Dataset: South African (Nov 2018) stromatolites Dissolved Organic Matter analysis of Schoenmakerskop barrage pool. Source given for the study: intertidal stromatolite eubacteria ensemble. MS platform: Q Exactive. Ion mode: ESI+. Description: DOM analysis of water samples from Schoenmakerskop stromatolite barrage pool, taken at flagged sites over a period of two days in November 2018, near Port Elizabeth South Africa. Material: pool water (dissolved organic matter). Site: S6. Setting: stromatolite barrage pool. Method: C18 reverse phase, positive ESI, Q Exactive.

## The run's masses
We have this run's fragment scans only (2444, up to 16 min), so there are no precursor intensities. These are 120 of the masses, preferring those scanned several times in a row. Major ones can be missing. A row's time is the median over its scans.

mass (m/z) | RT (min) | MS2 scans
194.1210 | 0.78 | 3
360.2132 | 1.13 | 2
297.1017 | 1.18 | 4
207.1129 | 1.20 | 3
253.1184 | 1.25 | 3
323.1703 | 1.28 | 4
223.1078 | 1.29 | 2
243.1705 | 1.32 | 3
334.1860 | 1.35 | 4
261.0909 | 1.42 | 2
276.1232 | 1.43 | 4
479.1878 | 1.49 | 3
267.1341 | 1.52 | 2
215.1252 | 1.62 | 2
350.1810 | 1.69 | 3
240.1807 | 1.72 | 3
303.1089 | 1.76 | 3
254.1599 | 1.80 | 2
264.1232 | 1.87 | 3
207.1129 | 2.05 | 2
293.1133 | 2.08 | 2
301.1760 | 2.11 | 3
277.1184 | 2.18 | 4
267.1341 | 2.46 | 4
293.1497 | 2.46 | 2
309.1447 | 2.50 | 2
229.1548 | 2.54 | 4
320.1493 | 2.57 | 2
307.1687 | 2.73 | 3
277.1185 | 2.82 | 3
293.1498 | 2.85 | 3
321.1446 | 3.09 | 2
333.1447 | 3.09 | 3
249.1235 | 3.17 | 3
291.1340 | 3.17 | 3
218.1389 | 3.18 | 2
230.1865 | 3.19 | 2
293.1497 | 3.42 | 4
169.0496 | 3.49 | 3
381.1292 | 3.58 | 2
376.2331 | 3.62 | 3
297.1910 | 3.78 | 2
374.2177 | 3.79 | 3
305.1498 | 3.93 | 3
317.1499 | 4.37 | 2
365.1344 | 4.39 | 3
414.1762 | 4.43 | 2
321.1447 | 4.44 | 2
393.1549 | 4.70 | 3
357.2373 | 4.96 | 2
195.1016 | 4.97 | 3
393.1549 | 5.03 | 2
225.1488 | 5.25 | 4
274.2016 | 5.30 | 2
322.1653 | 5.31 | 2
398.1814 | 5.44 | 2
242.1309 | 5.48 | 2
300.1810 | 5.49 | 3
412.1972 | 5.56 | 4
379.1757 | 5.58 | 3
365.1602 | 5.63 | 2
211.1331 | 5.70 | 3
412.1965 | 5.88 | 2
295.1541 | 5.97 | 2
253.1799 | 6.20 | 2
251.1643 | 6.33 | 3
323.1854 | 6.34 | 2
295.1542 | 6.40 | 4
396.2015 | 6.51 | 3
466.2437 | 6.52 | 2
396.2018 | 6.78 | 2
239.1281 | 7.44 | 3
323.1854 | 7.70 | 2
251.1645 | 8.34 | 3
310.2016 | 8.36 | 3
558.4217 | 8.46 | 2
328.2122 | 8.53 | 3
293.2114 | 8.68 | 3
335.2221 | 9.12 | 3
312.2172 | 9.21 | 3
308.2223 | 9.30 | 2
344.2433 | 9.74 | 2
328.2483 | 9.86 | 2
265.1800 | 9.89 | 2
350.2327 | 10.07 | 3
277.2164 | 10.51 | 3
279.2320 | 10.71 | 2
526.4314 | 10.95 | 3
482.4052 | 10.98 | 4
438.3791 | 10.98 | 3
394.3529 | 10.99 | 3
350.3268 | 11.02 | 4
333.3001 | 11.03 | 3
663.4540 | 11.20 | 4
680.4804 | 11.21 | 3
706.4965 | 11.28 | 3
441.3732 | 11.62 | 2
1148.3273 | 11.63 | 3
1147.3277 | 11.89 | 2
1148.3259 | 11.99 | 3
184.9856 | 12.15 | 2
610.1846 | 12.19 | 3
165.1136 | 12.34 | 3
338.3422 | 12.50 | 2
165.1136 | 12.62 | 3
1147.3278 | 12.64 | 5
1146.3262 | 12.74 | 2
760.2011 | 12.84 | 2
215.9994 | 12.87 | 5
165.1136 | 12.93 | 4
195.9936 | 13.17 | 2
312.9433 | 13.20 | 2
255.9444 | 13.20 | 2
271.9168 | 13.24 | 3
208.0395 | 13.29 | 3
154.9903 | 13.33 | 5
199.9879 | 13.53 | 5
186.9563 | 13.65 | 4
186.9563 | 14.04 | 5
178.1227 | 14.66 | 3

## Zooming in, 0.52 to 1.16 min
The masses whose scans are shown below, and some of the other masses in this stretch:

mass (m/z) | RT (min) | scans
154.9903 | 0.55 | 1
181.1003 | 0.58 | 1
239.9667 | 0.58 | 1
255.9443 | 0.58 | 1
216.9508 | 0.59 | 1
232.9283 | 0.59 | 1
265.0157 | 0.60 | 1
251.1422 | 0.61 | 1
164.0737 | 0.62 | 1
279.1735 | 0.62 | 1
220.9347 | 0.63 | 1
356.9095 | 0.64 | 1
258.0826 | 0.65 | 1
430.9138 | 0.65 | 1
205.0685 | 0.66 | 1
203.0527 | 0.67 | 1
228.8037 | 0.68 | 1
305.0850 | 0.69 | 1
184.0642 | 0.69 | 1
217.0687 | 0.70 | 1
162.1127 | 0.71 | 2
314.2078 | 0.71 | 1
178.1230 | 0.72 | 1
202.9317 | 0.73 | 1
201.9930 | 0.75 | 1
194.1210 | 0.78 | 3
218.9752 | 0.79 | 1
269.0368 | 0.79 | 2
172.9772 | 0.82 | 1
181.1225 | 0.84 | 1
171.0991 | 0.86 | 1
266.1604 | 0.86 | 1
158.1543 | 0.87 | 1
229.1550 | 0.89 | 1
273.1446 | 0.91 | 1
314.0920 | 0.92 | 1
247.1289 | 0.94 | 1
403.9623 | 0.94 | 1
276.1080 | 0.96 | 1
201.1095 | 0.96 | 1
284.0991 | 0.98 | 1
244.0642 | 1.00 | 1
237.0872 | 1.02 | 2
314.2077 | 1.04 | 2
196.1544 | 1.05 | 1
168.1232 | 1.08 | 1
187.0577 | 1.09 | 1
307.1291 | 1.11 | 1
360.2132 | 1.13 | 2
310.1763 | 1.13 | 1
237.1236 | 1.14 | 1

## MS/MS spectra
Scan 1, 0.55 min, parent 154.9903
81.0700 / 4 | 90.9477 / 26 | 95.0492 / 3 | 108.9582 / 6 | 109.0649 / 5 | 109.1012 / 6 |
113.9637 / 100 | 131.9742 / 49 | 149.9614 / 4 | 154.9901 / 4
Probably not a sample metabolite as such: iron adduct ion, FeC4H7N2O+.

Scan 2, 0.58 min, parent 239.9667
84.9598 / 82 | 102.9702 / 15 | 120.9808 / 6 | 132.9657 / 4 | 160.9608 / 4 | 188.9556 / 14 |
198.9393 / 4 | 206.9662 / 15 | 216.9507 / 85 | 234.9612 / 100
Likely inorganic or metal-containing ion.

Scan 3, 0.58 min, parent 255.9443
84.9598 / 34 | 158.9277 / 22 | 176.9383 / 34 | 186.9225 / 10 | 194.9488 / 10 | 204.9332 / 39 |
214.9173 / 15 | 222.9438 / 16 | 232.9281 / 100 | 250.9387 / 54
Likely inorganic or metal-containing ion.

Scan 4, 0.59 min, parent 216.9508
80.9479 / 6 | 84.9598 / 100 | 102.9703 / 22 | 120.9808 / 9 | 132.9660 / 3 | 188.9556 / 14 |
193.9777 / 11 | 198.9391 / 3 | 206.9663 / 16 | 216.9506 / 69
Likely inorganic or metal-containing ion.

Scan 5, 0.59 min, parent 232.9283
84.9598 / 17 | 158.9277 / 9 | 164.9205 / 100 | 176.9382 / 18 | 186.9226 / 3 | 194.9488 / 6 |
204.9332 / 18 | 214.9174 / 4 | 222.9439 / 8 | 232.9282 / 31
Likely inorganic or metal-containing ion.

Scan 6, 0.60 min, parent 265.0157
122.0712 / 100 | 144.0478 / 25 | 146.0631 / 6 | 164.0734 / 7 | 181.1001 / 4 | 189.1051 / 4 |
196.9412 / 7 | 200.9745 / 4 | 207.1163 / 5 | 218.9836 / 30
Likely inorganic or metal-containing ion. A better scan would help confirm this.

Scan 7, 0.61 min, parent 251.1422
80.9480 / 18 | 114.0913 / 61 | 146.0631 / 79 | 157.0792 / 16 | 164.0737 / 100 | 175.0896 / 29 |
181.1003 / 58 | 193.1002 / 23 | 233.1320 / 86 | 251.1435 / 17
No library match. Candidate ion formulas, none certain: C10H23N2O3S+ 0.73. Top candidate: [M+H]+ of C10H22N2O3S. Under C10H23N2O3S+: assigned ions: 233.1320 C10H21N2O2S+, 193.1002 C7H17N2O2S+, 181.1003 C6H17N2O2S+, 175.0896 C7H15N2OS+, 164.0737 C6H14NO2S+, 157.0792 C7H13N2S+, 146.0631 C6H12NOS+, 114.0913 C6H12NO+. Precursor loses H2O to 233.1320.

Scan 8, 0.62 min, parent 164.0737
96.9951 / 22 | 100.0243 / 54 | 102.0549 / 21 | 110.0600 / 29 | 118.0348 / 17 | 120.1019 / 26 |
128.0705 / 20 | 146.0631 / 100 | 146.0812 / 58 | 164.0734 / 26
Likely S-methylmethionine, C[S+](C)CCC(N)C(=O)O (C6H14NO2S, [M]+). A better scan would help confirm this.
Peak formulas, by exact mass:
102.0549 C4H8NO2+ from *CCC(N)C(=O)O
110.0600 C6H8NO+
120.1019 C5H14NO2+
128.0705 C6H10NO2+
146.0631 C6H12NOS+
164.0734 C6H14NO2S+ precursor
Chance of each structure for C6H14NO2S [M]+:
70% S-methylmethionine, C[S+](C)CCC(N)C(=O)O
30% not listed

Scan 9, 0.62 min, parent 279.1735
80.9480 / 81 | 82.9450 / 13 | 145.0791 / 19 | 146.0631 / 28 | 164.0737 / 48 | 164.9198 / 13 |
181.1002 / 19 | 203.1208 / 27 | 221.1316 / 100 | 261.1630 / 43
Ion formula probably C12H27N2O3S+.
Peak formulas, by exact mass:
145.0791 C6H13N2S+
146.0631 C6H12NOS+
164.0737 C6H14NO2S+
181.1002 C6H17N2O2S+
203.1208 C9H19N2OS+
221.1316 C9H21N2O2S+
261.1630 C12H25N2O2S+

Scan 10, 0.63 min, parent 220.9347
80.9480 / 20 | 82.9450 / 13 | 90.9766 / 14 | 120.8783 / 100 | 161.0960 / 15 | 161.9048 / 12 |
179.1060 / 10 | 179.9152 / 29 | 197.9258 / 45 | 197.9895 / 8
Likely inorganic or metal-containing ion. A better scan would help confirm this.

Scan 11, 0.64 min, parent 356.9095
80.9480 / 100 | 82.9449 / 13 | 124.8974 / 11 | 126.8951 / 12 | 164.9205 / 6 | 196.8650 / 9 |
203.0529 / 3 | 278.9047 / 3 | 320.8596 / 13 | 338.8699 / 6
Likely inorganic or metal-containing ion.

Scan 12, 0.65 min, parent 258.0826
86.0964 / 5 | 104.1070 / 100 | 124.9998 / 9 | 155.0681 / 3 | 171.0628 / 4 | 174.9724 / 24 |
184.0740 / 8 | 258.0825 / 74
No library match. Candidate ion formulas, none certain: C7H16NO9+ 0.16.

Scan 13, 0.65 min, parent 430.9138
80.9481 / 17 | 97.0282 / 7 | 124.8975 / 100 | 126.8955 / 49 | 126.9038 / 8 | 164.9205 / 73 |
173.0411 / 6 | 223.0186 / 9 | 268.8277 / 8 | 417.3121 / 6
Likely salt cluster ion.

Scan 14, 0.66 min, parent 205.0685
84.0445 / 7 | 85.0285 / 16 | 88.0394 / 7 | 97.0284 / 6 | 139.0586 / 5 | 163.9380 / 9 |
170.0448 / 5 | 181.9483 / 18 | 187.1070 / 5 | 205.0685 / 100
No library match. Formula: undetermined. Low-mass fragments fit 88.0394 C3H6NO2+, 84.0445 C4H6NO+. Commonly read as 84.0445 (glutamate or glutamine fragment), though other structures fit.

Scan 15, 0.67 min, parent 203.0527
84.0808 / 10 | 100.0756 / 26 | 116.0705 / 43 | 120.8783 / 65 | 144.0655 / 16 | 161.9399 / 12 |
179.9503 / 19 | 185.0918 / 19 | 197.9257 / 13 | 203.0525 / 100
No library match. Formula: undetermined.

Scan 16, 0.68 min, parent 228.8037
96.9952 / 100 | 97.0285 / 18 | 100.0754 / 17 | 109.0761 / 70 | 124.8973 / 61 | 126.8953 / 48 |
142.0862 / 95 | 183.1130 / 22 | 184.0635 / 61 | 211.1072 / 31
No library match. Formula: undetermined.

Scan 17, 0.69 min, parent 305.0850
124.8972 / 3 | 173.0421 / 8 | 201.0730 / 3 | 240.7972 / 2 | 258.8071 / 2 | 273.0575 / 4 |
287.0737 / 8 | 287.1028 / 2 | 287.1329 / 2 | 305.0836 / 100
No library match. Formula: undetermined. Precursor loses H2O to 287.0737, CH4O to 273.0575, C5H8O4 to 173.0421.

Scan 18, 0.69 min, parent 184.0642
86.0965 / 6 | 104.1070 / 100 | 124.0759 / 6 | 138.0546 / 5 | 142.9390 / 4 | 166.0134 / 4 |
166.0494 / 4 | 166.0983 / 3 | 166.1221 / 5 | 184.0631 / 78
Ion formula probably C5H14NO4S+. Another ion of the same compound would help confirm this.
Peak formulas, by exact mass:
86.0965 C5H12N+
104.1070 C5H14NO+
184.0631 C5H14NO4S+ precursor

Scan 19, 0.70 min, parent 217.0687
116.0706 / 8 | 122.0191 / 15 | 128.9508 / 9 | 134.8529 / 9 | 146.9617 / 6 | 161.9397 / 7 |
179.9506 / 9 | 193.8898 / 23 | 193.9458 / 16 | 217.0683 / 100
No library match. Formula: undetermined.

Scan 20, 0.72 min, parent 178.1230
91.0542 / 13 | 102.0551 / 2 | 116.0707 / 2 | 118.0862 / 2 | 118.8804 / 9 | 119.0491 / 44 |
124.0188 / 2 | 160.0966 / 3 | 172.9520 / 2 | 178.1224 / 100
Ion formula C11H16NO+; adduct and structure open. A better scan would help confirm this.
Peak formulas, by exact mass:
91.0542 C7H7+
119.0491 C8H7O+
178.1224 C11H16NO+ precursor

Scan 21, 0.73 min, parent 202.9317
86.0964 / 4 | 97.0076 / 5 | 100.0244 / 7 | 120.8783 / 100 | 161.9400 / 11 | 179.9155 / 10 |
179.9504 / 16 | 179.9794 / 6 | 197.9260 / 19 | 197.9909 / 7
Likely inorganic or metal-containing ion.

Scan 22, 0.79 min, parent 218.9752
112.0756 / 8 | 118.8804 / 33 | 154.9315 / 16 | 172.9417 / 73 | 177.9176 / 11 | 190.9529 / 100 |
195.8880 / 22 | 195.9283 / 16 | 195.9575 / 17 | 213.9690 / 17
Likely inorganic or metal-containing ion.

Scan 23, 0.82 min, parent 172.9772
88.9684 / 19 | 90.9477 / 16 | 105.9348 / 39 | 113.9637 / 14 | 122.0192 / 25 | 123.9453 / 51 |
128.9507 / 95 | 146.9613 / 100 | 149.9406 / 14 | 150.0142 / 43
Likely inorganic or metal-containing ion.

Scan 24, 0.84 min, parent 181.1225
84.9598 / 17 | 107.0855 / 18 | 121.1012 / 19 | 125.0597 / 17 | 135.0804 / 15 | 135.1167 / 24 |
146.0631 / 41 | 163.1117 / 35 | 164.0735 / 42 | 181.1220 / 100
Ion C11H17O2+, likely [M+H]+ of C11H16O2; structure open.
Peak formulas, by exact mass:
107.0855 C8H11+
125.0597 C7H9O2+
135.1167 C10H15+
163.1117 C11H15O+
181.1220 C11H17O2+ precursor

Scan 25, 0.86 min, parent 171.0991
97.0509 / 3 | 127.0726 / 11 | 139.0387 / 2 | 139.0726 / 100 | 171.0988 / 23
Likely 2-N-(methoxymethyl)-1,3,5-triazine-2,4,6-triamine, COCNc1nc(N)nc(N)n1 (C5H10N6O, [M+H]+). Class: Triazines.
Chance of each structure for C5H10N6O [M+H]+:
71% 2-N-(methoxymethyl)-1,3,5-triazine-2,4,6-triamine, COCNc1nc(N)nc(N)n1
29% not listed

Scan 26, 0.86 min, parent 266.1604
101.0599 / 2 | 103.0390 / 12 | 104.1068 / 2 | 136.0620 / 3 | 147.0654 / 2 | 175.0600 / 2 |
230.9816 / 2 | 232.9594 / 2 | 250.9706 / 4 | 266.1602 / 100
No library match. Formula: undetermined. Precursor loses C6H10O5 to 104.1068. Low-mass fragments fit 147.0654 C6H11O4+, 136.0620 C5H6N5+, 104.1068 C5H14NO+, 103.0390 C4H7O3+, 101.0599 C5H9O2+. Commonly read as 136.0620 (protonated adenine), though other structures fit.

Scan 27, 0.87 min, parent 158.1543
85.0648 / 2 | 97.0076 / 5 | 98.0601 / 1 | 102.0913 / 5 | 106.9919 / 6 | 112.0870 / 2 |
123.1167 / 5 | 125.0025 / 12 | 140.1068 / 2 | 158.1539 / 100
Ion formula probably C9H20NO+. A better scan would help confirm this.

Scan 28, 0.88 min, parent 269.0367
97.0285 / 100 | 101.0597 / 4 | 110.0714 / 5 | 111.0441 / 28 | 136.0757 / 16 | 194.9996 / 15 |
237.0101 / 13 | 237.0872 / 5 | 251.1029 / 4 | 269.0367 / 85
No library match. Candidate ion formulas, none certain: C16H10ClO2+ 0.33; C15H10O3P+ 0.12. Precursor loses CH4O to 237.0101.

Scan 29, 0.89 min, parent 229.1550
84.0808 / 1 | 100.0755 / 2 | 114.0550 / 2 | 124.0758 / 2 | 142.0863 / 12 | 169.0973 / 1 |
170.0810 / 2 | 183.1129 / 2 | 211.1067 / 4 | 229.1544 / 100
Ion C11H21N2O3+, likely [M+H]+ of C11H20N2O3; structure open. A better scan would help confirm this.
Peak formulas, by exact mass:
84.0808 C5H10N+
100.0755 C5H10NO+
114.0550 C5H8NO2+
124.0758 C7H10NO+
142.0863 C7H12NO2+
169.0973 C8H13N2O2+
170.0810 C8H12NO3+
183.1129 C9H15N2O2+
229.1544 C11H21N2O3+ precursor

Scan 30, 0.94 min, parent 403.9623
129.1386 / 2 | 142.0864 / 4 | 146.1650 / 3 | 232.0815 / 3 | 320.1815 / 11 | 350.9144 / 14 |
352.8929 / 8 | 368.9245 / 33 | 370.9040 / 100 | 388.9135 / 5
Likely inorganic or metal-containing ion.

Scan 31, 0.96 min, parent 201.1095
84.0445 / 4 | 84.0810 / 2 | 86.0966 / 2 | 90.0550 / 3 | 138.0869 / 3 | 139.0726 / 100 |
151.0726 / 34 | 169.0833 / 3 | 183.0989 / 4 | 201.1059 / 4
Ion formula probably C6H13N6O2+.
Chance of each structure for C6H12N6O2 [M+H]+:
41% COCNc1nc(N)nc(NCO)n1
59% not listed

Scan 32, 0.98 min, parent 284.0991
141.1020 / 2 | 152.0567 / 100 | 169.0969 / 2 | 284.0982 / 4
[M+H]+ of C10H13N5O5; a weak lead is Guanosine, Nc1nc2c(ncn2C2OC(CO)C(O)C2O)c(=O)[nH]1 or something close to it. Class: Purine nucleosides.
Peak formulas, by exact mass:
152.0567 C5H6N5O+
284.0982 C10H14N5O5+ precursor
Chance of each structure for C10H13N5O5 [M+H]+:
37% Guanosine, Nc1nc2c(ncn2C2OC(CO)C(O)C2O)c(=O)[nH]1
63% not listed

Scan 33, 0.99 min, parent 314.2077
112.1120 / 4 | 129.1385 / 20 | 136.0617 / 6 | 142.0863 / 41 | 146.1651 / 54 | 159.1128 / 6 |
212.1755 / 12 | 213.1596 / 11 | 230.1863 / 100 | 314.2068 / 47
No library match. Candidate ion formulas, none certain: C15H28N3O4+ 0.81. Top candidate: [M+H]+ of C15H27N3O4. Under C15H28N3O4+: fragment formulas: 230.1863 C11H24N3O2+, 213.1596 C11H21N2O2+, 212.1755 C11H22N3O+, 159.1128 C7H15N2O2+, 146.1651 C7H20N3+, 142.0863 C7H12NO2+, 129.1385 C7H17N2+.

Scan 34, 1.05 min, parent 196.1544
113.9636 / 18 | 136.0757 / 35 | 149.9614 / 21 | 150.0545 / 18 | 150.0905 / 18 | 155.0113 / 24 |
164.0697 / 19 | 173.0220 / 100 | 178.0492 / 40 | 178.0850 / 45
Ion formula probably C8H22NO4+. A better scan would help confirm this.

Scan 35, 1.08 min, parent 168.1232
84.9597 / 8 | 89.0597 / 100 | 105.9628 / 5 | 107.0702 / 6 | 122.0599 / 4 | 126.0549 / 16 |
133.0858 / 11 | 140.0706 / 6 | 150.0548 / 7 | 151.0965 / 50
Likely Triethylene glycol, OCCOCCOCCO (C6H14O4, [M+NH4]+). A better scan would help confirm this.
Peak formulas, by exact mass:
89.0597 C4H9O2+ from *CCOCCO
107.0702 C4H11O3+ from *OCCOCCO
151.0965 C6H15O4+
Chance of each structure for C6H14O4 [M+NH4]+:
77% Triethylene glycol, OCCOCCOCCO
23% not listed

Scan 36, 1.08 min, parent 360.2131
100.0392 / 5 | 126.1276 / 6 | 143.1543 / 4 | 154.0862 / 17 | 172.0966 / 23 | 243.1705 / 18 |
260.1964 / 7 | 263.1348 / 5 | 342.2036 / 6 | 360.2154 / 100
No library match. Candidate ion formulas, none certain: C16H30N3O6+ 0.79. Top candidate: [M+H]+ of C16H29N3O6. Under C16H30N3O6+: peaks explained: 260.1964 C12H26N3O3+, 243.1705 C12H23N2O3+, 172.0966 C8H14NO3+, 154.0862 C8H12NO2+, 143.1543 C8H19N2+, 126.1276 C8H16N+, 100.0392 C4H6NO2+.

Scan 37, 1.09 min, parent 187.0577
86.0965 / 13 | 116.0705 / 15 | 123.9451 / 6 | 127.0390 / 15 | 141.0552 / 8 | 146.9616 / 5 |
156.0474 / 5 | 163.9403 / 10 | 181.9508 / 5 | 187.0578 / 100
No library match. Formula: undetermined.

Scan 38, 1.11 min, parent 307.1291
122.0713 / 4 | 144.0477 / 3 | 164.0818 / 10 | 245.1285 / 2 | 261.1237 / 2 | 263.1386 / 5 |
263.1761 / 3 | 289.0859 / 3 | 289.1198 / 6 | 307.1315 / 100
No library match. Formula: undetermined. Precursor loses CO2 to 263.1386, CH2O2 to 261.1237. Low-mass fragments fit 122.0713 C6H8N3+.

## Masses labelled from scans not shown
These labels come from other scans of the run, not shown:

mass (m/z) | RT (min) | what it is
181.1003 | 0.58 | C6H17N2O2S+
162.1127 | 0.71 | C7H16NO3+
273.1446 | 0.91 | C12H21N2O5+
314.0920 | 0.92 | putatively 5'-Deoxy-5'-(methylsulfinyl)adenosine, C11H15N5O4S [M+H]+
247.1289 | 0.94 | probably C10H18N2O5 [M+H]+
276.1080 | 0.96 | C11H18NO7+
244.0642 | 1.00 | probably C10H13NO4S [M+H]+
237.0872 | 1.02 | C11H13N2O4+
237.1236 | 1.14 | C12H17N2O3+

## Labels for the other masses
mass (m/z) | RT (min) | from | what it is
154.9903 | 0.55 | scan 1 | probably an iron adduct ion
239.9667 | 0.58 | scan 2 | probably an inorganic or metal-containing ion
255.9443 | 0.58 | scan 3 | probably an inorganic or metal-containing ion
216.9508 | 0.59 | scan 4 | probably an inorganic or metal-containing ion
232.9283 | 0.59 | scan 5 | probably an inorganic or metal-containing ion
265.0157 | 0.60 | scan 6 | probably an inorganic or metal-containing ion
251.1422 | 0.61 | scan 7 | unassigned
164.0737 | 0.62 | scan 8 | likely S-methylmethionine, C6H14NO2S [M]+
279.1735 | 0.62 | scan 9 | tentatively C12H27N2O3S+
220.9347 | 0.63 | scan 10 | probably an inorganic or metal-containing ion
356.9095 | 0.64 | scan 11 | probably an inorganic or metal-containing ion
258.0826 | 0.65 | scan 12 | unassigned
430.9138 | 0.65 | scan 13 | probably a salt cluster ion
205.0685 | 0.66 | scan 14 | unassigned
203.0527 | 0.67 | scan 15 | unassigned
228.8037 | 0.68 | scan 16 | unassigned
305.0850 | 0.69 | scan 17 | unassigned
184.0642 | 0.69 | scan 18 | tentatively C5H14NO4S+
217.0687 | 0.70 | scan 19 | unassigned
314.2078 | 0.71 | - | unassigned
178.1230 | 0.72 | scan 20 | probably C11H16NO+
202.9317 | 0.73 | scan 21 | probably an inorganic or metal-containing ion
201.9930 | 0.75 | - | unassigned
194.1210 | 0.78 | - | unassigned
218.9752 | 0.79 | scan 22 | probably an inorganic or metal-containing ion
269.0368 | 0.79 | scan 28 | unassigned
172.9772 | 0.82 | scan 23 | probably an inorganic or metal-containing ion
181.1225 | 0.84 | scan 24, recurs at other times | probably C11H16O2 [M+H]+ (perhaps background, or a peak's tail)
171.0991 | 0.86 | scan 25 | likely 2-N-(methoxymethyl)-1,3,5-triazine-2,4,6-triamine, C5H10N6O [M+H]+
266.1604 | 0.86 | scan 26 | unassigned
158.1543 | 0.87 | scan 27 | tentatively C9H20NO+
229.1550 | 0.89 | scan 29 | probably C11H20N2O3 [M+H]+
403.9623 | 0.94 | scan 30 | probably an inorganic or metal-containing ion
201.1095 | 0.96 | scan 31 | tentatively C6H13N6O2+
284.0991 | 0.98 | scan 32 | tentatively Guanosine or an isomer, C10H13N5O5 [M+H]+
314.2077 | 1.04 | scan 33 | unassigned
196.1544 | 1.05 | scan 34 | tentatively C8H22NO4+
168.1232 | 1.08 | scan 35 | likely Triethylene glycol, C6H14O4 [M+NH4]+, usually a lab contaminant
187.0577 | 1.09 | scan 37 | unassigned
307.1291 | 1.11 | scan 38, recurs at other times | unassigned (perhaps background, or a peak's tail)
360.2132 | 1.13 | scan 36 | unassigned
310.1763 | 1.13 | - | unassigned